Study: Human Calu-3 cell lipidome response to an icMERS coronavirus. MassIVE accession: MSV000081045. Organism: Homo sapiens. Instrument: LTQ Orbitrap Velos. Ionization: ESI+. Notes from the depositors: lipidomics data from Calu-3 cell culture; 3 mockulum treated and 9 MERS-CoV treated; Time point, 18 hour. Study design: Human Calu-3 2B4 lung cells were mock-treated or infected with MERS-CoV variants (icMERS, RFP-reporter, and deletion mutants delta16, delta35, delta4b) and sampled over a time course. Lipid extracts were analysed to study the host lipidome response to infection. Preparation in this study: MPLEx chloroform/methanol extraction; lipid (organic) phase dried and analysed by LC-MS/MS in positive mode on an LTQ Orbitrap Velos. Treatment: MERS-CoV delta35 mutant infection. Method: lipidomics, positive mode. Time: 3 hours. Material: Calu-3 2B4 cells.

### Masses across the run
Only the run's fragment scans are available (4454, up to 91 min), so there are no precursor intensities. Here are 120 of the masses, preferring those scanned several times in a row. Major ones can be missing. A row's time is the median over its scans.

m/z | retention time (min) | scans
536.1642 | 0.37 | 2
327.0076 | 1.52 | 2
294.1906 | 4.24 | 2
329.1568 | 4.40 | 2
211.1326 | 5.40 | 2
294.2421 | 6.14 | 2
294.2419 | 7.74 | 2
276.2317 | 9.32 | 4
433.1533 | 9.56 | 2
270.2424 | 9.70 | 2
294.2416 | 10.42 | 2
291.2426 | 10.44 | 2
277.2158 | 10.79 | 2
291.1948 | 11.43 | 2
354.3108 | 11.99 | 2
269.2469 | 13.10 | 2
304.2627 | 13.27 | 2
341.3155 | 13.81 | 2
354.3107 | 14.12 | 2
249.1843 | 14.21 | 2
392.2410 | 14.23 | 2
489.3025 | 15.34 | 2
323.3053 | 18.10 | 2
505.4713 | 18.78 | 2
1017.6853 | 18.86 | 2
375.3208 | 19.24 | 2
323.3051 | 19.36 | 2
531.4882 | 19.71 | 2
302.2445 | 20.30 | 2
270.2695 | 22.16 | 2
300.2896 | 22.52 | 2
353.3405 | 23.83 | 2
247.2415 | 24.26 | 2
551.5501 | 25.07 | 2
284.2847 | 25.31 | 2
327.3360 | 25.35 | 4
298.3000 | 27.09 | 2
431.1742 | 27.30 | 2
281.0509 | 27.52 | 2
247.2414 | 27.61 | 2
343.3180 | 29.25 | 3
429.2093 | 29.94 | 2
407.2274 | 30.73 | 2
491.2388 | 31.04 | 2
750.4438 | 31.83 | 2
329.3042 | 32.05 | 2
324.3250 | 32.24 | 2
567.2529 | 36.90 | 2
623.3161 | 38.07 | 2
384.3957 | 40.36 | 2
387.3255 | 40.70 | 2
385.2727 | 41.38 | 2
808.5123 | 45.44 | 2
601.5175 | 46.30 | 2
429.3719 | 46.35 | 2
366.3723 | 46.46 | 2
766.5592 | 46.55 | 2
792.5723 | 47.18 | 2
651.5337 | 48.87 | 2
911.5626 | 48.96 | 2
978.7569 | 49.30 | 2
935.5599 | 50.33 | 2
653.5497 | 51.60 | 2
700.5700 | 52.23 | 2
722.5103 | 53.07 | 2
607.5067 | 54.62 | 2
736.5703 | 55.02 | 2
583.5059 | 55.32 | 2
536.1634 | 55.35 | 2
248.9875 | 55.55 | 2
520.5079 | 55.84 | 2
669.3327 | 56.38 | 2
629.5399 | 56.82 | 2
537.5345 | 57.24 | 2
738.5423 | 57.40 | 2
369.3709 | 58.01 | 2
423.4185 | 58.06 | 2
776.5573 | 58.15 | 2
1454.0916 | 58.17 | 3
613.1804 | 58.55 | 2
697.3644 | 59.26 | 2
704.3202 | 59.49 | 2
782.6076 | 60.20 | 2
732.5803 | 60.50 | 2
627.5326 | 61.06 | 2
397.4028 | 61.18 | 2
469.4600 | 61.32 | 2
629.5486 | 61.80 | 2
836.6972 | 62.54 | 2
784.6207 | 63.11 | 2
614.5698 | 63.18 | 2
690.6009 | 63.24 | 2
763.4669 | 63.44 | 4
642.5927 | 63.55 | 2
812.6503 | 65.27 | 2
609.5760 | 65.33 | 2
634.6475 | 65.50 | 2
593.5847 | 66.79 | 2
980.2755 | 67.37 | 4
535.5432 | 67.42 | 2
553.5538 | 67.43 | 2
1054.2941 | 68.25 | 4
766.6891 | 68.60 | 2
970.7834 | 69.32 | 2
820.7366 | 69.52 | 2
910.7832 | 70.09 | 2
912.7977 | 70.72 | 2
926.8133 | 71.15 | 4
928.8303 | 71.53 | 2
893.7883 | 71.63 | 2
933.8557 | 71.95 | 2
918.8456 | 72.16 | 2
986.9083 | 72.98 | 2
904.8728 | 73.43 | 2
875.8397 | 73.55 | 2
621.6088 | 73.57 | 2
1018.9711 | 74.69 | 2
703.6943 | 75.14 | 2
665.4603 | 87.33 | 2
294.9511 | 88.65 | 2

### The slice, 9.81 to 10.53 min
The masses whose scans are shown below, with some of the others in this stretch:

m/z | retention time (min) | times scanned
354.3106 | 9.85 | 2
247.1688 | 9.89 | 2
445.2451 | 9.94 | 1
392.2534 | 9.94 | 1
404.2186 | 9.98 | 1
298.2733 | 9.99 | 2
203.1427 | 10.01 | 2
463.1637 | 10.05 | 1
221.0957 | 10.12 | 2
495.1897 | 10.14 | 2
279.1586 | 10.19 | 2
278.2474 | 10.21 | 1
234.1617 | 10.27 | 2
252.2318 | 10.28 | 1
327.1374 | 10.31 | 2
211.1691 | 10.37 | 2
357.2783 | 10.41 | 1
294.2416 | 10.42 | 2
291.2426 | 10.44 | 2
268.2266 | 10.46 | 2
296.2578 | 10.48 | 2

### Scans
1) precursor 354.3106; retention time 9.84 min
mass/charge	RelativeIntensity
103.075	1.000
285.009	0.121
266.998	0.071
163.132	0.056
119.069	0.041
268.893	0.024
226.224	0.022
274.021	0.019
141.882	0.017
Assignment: Likely siloxane background ion. This scan alone may not settle the call. Confidence 0.93.

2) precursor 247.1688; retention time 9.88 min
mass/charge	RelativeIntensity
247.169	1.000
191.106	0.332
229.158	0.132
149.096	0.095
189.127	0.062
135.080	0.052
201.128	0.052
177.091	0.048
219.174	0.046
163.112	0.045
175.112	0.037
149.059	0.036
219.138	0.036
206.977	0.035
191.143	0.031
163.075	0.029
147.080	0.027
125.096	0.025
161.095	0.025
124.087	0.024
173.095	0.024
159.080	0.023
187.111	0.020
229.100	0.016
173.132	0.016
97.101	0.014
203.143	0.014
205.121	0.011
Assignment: Composition C16H23O2+; not identified further. Confidence 0.99.
Fragment ions: 97.101 = C7H13+ loss of C9H10O2 | 125.096 = C8H13O+ loss of C8H10O | 135.080 = C9H11O+ loss of C7H12O | 147.080 = C10H11O+ loss of C6H12O | 149.059 = C9H9O2+ loss of C7H14 | 149.096 = C10H13O+ loss of C6H10O | 159.080 = C11H11O+ loss of C5H12O | 161.095 = C11H13O+ loss of C5H10O | 163.075 = C10H11O2+ loss of C6H12 | 163.112 = C11H15O+ loss of C5H8O | 173.095 = C12H13O+ loss of C4H10O | 173.132 = C13H17+ loss of C3H6O2 | 175.112 = C12H15O+ loss of C4H8O | 177.091 = C11H13O2+ loss of C5H10 | 187.111 = C13H15O+ loss of C3H8O | 189.127 = C13H17O+ loss of C3H6O | 191.106 = C12H15O2+ loss of C4H8 | 191.143 = C13H19O+ loss of C3H4O | 201.128 = C14H17O+ loss of C2H6O | 203.143 = C14H19O+ loss of C2H4O | 219.138 = C14H19O2+ loss of C2H4 | 219.174 = C15H23O+ loss of CO | 229.158 = C16H21O+ loss of H2O | 247.169 = C16H23O2+ (precursor)

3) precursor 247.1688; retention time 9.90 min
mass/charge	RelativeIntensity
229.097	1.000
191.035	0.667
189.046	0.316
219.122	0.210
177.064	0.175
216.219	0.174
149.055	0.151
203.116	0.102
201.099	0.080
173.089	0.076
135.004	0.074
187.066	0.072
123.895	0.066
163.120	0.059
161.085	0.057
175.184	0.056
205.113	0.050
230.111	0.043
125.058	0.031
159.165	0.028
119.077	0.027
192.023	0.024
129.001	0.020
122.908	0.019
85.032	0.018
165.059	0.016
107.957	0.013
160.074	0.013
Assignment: Composition C16H23O2+; not identified further. This scan alone may not settle the call. Much of the strong signal is not assigned to this ion.

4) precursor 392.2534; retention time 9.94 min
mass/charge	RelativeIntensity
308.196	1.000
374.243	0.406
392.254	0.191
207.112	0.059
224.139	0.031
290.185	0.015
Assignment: Likely formula C21H33N3O4 ([M+H]+, ion C21H34N3O4+). Confidence 0.99. Likely class: Benzene and substituted derivatives.
Possible structures for C21H33N3O4 [M+H]+ (probability): CC(C)(C)C(=O)Nc1cc(NC(=O)C(C)(C)C)c(O)c(NC(=O)C(C)(C)C)c1 (in silico) (0.04) | CC(C)CC(=O)Nc1cc(NC(=O)CC(C)C)c(O)c(NC(=O)CC(C)C)c1 (in silico) (0.04) | CCCCC(=O)Nc1cc(NC(=O)CCCC)c(O)c(NC(=O)CCCC)c1 (in silico) (0.03) | other (0.89)
Fragment ions: 207.112 = C11H15N2O2+ loss of C10H19NO2 | 308.196 = C16H26N3O3+ loss of C5H8O | 374.243 = C21H32N3O3+ loss of H2O | 392.254 = C21H34N3O4+ (precursor)

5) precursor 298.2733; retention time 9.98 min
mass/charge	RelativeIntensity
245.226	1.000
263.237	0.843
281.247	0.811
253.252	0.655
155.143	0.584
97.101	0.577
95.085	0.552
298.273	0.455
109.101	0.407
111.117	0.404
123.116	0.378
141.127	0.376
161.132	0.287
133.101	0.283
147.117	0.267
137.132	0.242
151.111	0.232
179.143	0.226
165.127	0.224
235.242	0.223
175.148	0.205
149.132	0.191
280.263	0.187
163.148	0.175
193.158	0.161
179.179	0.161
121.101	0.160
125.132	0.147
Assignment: Composition C18H36NO2+; not identified further. Confidence 0.98.
Possible structures for C18H35NO2 [M+H]+ (probability): 10-oxooctadecanamide, CCCCCCCCC(=O)CCCCCCCCC(N)=O (0.42) | 8-(3-octyloxiran-2-yl)octanamide, CCCCCCCCC1OC1CCCCCCCC(N)=O (0.08) | other (0.50)
Fragment ions: 95.085 = C7H11+ | 97.101 = C7H13+ | 109.101 = C8H13+ loss of C10H23NO2 | 111.117 = C8H15+ loss of C10H21NO2 | 121.101 = C9H13+ | 123.116 = C9H15+ loss of C9H21NO2 | 125.132 = C9H17+ loss of C9H19NO2 | 133.101 = C10H13+ | 137.132 = C10H17+ loss of C8H19NO2 | 141.127 = C9H17O+ loss of C9H19NO | 147.117 = C11H15+ | 149.132 = C11H17+ | 151.111 = C10H15O+ | 155.143 = C10H19O+ loss of C8H17NO | 161.132 = C12H17+ | 163.148 = C12H19+ | 179.179 = C13H23+ loss of C5H13NO2 | 235.242 = C17H31+ loss of CH5NO2 | 245.226 = C18H29+ loss of 2 H2O + NH3 | 253.252 = C17H33O+ loss of CH3NO | 263.237 = C18H31O+ loss of H2O + NH3 | 280.263 = C18H34NO+ loss of H2O | 281.247 = C18H33O2+ loss of NH3 | 298.273 = C18H36NO2+ (precursor)

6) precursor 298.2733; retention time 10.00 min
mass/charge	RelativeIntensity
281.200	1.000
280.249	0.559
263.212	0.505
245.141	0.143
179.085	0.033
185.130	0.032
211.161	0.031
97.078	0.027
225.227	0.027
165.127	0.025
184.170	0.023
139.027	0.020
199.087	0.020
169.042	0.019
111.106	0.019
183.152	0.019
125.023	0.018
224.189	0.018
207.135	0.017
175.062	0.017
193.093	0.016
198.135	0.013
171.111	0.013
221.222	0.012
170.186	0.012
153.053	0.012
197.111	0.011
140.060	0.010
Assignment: Tentative composition C18H36NO2+. This scan alone may not settle the call. Much of the strong signal is not assigned to this ion.

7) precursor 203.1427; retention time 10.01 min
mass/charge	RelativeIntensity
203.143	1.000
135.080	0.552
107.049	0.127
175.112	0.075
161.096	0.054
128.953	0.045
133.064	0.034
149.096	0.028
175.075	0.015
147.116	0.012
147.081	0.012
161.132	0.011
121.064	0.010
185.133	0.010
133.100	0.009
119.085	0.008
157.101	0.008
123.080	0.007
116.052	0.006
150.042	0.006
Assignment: Composition C14H19O+; not identified further. Confidence 0.99.
Fragment ions: 107.049 = C7H7O+ loss of C7H12 | 133.064 = C9H9O+ loss of C5H10 | 135.080 = C9H11O+ loss of C5H8 | 149.096 = C10H13O+ loss of C4H6 | 161.096 = C11H13O+ loss of C3H6 | 175.112 = C12H15O+ loss of C2H4 | 203.143 = C14H19O+ (precursor)

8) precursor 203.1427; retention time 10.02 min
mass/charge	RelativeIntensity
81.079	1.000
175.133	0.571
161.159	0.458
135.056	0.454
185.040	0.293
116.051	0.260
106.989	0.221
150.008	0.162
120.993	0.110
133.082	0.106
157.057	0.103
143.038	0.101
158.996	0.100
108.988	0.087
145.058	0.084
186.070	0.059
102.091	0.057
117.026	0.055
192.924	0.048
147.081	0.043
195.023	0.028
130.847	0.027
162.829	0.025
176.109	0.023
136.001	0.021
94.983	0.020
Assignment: Composition C14H19O+; not identified further. This scan alone may not settle the call. Much of the strong signal is not assigned to this ion.

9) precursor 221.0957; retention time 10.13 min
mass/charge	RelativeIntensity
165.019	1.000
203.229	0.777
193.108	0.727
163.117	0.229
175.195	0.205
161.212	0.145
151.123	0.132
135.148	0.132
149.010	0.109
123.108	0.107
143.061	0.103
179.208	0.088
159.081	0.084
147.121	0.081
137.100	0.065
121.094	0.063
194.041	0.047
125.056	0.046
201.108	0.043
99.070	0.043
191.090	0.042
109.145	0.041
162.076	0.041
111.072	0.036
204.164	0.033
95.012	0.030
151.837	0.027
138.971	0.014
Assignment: Composition C16H13O+; not identified further. This scan alone may not settle the call. Much of the strong signal is not assigned to this ion.

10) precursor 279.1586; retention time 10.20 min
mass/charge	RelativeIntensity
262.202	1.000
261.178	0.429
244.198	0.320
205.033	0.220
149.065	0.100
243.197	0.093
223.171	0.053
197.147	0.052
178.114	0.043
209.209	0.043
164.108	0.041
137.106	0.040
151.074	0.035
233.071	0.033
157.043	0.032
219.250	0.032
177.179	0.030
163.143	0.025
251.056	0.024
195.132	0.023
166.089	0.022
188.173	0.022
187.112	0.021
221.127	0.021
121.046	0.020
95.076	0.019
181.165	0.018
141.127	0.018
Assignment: Composition C16H23O4+; not identified further. This scan alone may not settle the call. Much of the strong signal is not assigned to this ion.

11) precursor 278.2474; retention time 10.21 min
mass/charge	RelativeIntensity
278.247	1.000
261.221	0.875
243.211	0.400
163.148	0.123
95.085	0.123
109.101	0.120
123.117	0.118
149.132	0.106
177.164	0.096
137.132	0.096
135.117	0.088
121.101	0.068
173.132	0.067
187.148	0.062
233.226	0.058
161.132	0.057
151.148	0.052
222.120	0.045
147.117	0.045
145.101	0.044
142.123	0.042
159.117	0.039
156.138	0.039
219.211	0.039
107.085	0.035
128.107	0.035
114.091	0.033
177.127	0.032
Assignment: Composition C18H32NO+; not identified further. Confidence 0.98.
Fragment ions: 95.085 = C7H11+ loss of C11H21NO | 107.085 = C8H11+ loss of C10H21NO | 109.101 = C8H13+ loss of C10H19NO | 121.101 = C9H13+ loss of C9H19NO | 123.117 = C9H15+ loss of C9H17NO | 135.117 = C10H15+ loss of C8H17NO | 137.132 = C10H17+ loss of C8H15NO | 142.123 = C8H16NO+ loss of C10H16 | 145.101 = C11H13+ | 147.117 = C11H15+ loss of C7H17NO | 149.132 = C11H17+ loss of C7H15NO | 151.148 = C11H19+ loss of C7H13NO | 156.138 = C9H18NO+ loss of C9H14 | 161.132 = C12H17+ loss of C6H15NO | 163.148 = C12H19+ loss of C6H13NO | 177.164 = C13H21+ loss of C5H11NO | 219.211 = C16H27+ loss of C2H5NO | 233.226 = C17H29+ loss of CH3NO | 243.211 = C18H27+ loss of H2O + NH3 | 261.221 = C18H29O+ loss of NH3 | 278.247 = C18H32NO+ (precursor)

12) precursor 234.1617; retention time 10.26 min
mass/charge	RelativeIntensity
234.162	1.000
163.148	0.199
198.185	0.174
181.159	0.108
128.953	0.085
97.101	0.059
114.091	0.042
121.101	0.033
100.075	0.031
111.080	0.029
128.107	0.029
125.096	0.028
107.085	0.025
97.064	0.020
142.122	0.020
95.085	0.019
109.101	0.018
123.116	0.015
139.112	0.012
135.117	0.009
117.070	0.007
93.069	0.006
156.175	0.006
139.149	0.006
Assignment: Tentative composition C12H25ClNO+. This scan alone may not settle the call. Confidence 0.73.
Fragment ions: 95.085 = C7H11+ | 97.064 = C6H9O+ | 97.101 = C7H13+ loss of C5H12ClNO | 100.075 = C5H10NO+ loss of C7H15Cl | 107.085 = C8H11+ | 109.101 = C8H13+ | 111.080 = C7H11O+ | 114.091 = C6H12NO+ loss of C6H13Cl | 121.101 = C9H13+ | 123.116 = C9H15+ | 125.096 = C8H13O+ | 128.107 = C7H14NO+ loss of C5H11Cl | 142.122 = C8H16NO+ loss of C4H9Cl | 198.185 = C12H24NO+ loss of HCl | 234.162 = C12H25ClNO+ (precursor)

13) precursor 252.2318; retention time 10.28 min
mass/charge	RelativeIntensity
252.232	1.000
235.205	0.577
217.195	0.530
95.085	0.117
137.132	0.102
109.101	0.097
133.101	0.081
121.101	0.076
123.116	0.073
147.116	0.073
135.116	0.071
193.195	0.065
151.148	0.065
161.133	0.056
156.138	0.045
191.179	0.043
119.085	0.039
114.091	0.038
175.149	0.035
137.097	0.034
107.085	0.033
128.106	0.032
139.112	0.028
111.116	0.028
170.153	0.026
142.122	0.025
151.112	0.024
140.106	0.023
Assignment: Composition C16H30NO+; not identified further. Confidence 0.98. Likely class: Fatty Acyls.
Fragment ions: 95.085 = C7H11+ loss of C9H19NO | 107.085 = C8H11+ loss of C8H19NO | 109.101 = C8H13+ loss of C8H17NO | 111.116 = C8H15+ loss of C8H15NO | 114.091 = C6H12NO+ loss of C10H18 | 119.085 = C9H11+ | 121.101 = C9H13+ loss of C7H17NO | 123.116 = C9H15+ loss of C7H15NO | 128.106 = C7H14NO+ loss of C9H16 | 133.101 = C10H13+ | 135.116 = C10H15+ loss of C6H15NO | 137.097 = C9H13O+ loss of C7H17N | 137.132 = C10H17+ loss of C6H13NO | 139.112 = C9H15O+ loss of C7H15N | 140.106 = C8H14NO+ loss of C8H16 | 142.122 = C8H16NO+ loss of C8H14 | 151.112 = C10H15O+ loss of C6H15N | 151.148 = C11H19+ loss of C5H11NO | 156.138 = C9H18NO+ loss of C7H12 | 170.153 = C10H20NO+ loss of C6H10 | 175.149 = C13H19+ | 191.179 = C14H23+ loss of C2H7NO | 193.195 = C14H25+ loss of C2H5NO | 217.195 = C16H25+ loss of H2O + NH3 | 235.205 = C16H27O+ loss of NH3 | 252.232 = C16H30NO+ (precursor)

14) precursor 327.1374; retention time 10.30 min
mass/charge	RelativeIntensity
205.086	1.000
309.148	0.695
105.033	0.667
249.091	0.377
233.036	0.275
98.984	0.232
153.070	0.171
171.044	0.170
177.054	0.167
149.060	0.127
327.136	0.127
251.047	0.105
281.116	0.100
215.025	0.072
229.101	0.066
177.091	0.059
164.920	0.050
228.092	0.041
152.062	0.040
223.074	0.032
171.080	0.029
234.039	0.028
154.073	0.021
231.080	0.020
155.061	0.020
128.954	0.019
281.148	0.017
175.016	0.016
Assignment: Mass differences fit C6H6 to 249.091. Fragments with one fitting formula: 153.070 C12H9+.

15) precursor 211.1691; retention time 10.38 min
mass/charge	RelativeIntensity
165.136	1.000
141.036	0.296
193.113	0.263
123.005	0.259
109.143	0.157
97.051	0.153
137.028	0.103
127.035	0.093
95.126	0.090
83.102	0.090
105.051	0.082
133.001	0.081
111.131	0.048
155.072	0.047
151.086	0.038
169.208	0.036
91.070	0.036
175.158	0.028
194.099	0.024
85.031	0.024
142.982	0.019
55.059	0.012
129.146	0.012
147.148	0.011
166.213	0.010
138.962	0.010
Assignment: Composition C13H23O2+; not identified further. This scan alone may not settle the call. Much of the strong signal is not assigned to this ion.

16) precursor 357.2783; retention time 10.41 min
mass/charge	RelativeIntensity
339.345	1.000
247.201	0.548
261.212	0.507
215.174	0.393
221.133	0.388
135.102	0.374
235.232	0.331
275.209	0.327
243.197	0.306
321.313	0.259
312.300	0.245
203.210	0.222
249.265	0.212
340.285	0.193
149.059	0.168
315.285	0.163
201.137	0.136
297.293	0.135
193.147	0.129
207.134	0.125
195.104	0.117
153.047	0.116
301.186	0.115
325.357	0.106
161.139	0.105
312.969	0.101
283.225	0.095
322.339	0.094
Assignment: Composition C24H37O2+; not identified further. This scan alone may not settle the call. Much of the strong signal is not assigned to this ion.

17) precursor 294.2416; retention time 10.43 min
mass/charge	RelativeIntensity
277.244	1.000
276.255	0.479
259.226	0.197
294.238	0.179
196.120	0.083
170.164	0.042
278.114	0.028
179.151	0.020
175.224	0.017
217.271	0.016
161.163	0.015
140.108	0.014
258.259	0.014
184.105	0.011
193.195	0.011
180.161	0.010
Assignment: Composition C18H32NO2+; not identified further. This scan alone may not settle the call. Much of the strong signal is not assigned to this ion.

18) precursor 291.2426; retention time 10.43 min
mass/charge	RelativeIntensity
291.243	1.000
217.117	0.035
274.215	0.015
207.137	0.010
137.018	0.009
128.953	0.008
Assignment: Tentative composition C18H31N2O+. This scan alone may not settle the call.

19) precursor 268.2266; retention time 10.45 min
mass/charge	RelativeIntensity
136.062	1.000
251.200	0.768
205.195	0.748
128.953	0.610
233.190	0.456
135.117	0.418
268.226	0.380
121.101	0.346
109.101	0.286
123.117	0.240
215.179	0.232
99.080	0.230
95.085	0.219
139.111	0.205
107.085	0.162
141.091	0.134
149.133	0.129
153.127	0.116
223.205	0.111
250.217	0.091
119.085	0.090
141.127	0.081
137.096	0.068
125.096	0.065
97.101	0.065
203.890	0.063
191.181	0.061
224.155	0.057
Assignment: Composition C16H30NO2+; not identified further. Confidence 0.99.
Fragment ions: 95.085 = C7H11+ loss of C9H19NO2 | 97.101 = C7H13+ loss of C9H17NO2 | 99.080 = C6H11O+ loss of C10H19NO | 107.085 = C8H11+ loss of C8H19NO2 | 109.101 = C8H13+ loss of C8H17NO2 | 119.085 = C9H11+ | 121.101 = C9H13+ loss of C7H17NO2 | 123.117 = C9H15+ loss of C7H15NO2 | 125.096 = C8H13O+ loss of C8H17NO | 135.117 = C10H15+ loss of C6H15NO2 | 137.096 = C9H13O+ loss of C7H17NO | 139.111 = C9H15O+ loss of C7H15NO | 141.091 = C8H13O2+ loss of C8H17N | 141.127 = C9H17O+ loss of C7H13NO | 149.133 = C11H17+ loss of C5H13NO2 | 153.127 = C10H17O+ loss of C6H13NO | 205.195 = C15H25+ loss of CH5NO2 | 215.179 = C16H23+ loss of 2 H2O + NH3 | 223.205 = C15H27O+ loss of CH3NO | 233.190 = C16H25O+ loss of H2O + NH3 | 250.217 = C16H28NO+ loss of H2O | 251.200 = C16H27O2+ loss of NH3 | 268.226 = C16H30NO2+ (precursor)

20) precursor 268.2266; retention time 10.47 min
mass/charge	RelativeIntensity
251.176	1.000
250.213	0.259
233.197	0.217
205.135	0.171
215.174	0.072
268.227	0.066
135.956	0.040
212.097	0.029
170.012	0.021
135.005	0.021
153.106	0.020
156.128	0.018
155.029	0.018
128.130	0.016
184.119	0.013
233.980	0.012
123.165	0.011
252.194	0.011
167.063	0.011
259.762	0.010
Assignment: Composition C16H30NO2+; not identified further. This scan alone may not settle the call. Much of the strong signal is not assigned to this ion.

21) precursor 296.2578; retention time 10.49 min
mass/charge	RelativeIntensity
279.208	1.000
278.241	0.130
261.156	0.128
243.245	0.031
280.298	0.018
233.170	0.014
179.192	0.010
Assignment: Composition C18H34NO2+; not identified further. Another ion of the same compound would help confirm this. Much of the strong signal is not assigned to this ion.

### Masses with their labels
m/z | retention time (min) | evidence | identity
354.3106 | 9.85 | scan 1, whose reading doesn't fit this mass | not assigned
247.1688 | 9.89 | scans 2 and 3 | C16H23O2+
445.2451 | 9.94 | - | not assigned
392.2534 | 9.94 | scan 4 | probably C21H33N3O4 [M+H]+
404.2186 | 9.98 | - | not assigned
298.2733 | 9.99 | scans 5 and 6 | C18H36NO2+
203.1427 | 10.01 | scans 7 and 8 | C14H19O+
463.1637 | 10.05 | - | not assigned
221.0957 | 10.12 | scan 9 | probably C16H13O+ (the spectrum may be mixed)
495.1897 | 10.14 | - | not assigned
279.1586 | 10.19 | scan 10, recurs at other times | probably C16H23O4+ (the spectrum may be mixed) (perhaps background, or a peak's tail)
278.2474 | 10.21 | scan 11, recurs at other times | C18H32NO+ (perhaps background, or a peak's tail)
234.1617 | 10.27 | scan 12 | tentatively C12H25ClNO+
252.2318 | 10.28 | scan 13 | C16H30NO+
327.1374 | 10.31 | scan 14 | not assigned
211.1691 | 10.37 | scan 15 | probably C13H23O2+ (the spectrum may be mixed)
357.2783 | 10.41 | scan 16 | probably C24H37O2+ (the spectrum may be mixed)
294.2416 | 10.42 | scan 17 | probably C18H32NO2+ (the spectrum may be mixed)
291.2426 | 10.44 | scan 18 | tentatively C18H31N2O+
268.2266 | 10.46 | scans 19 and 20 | C16H30NO2+
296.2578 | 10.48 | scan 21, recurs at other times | probably C18H34NO2+ (the spectrum may be mixed) (perhaps background, or a peak's tail)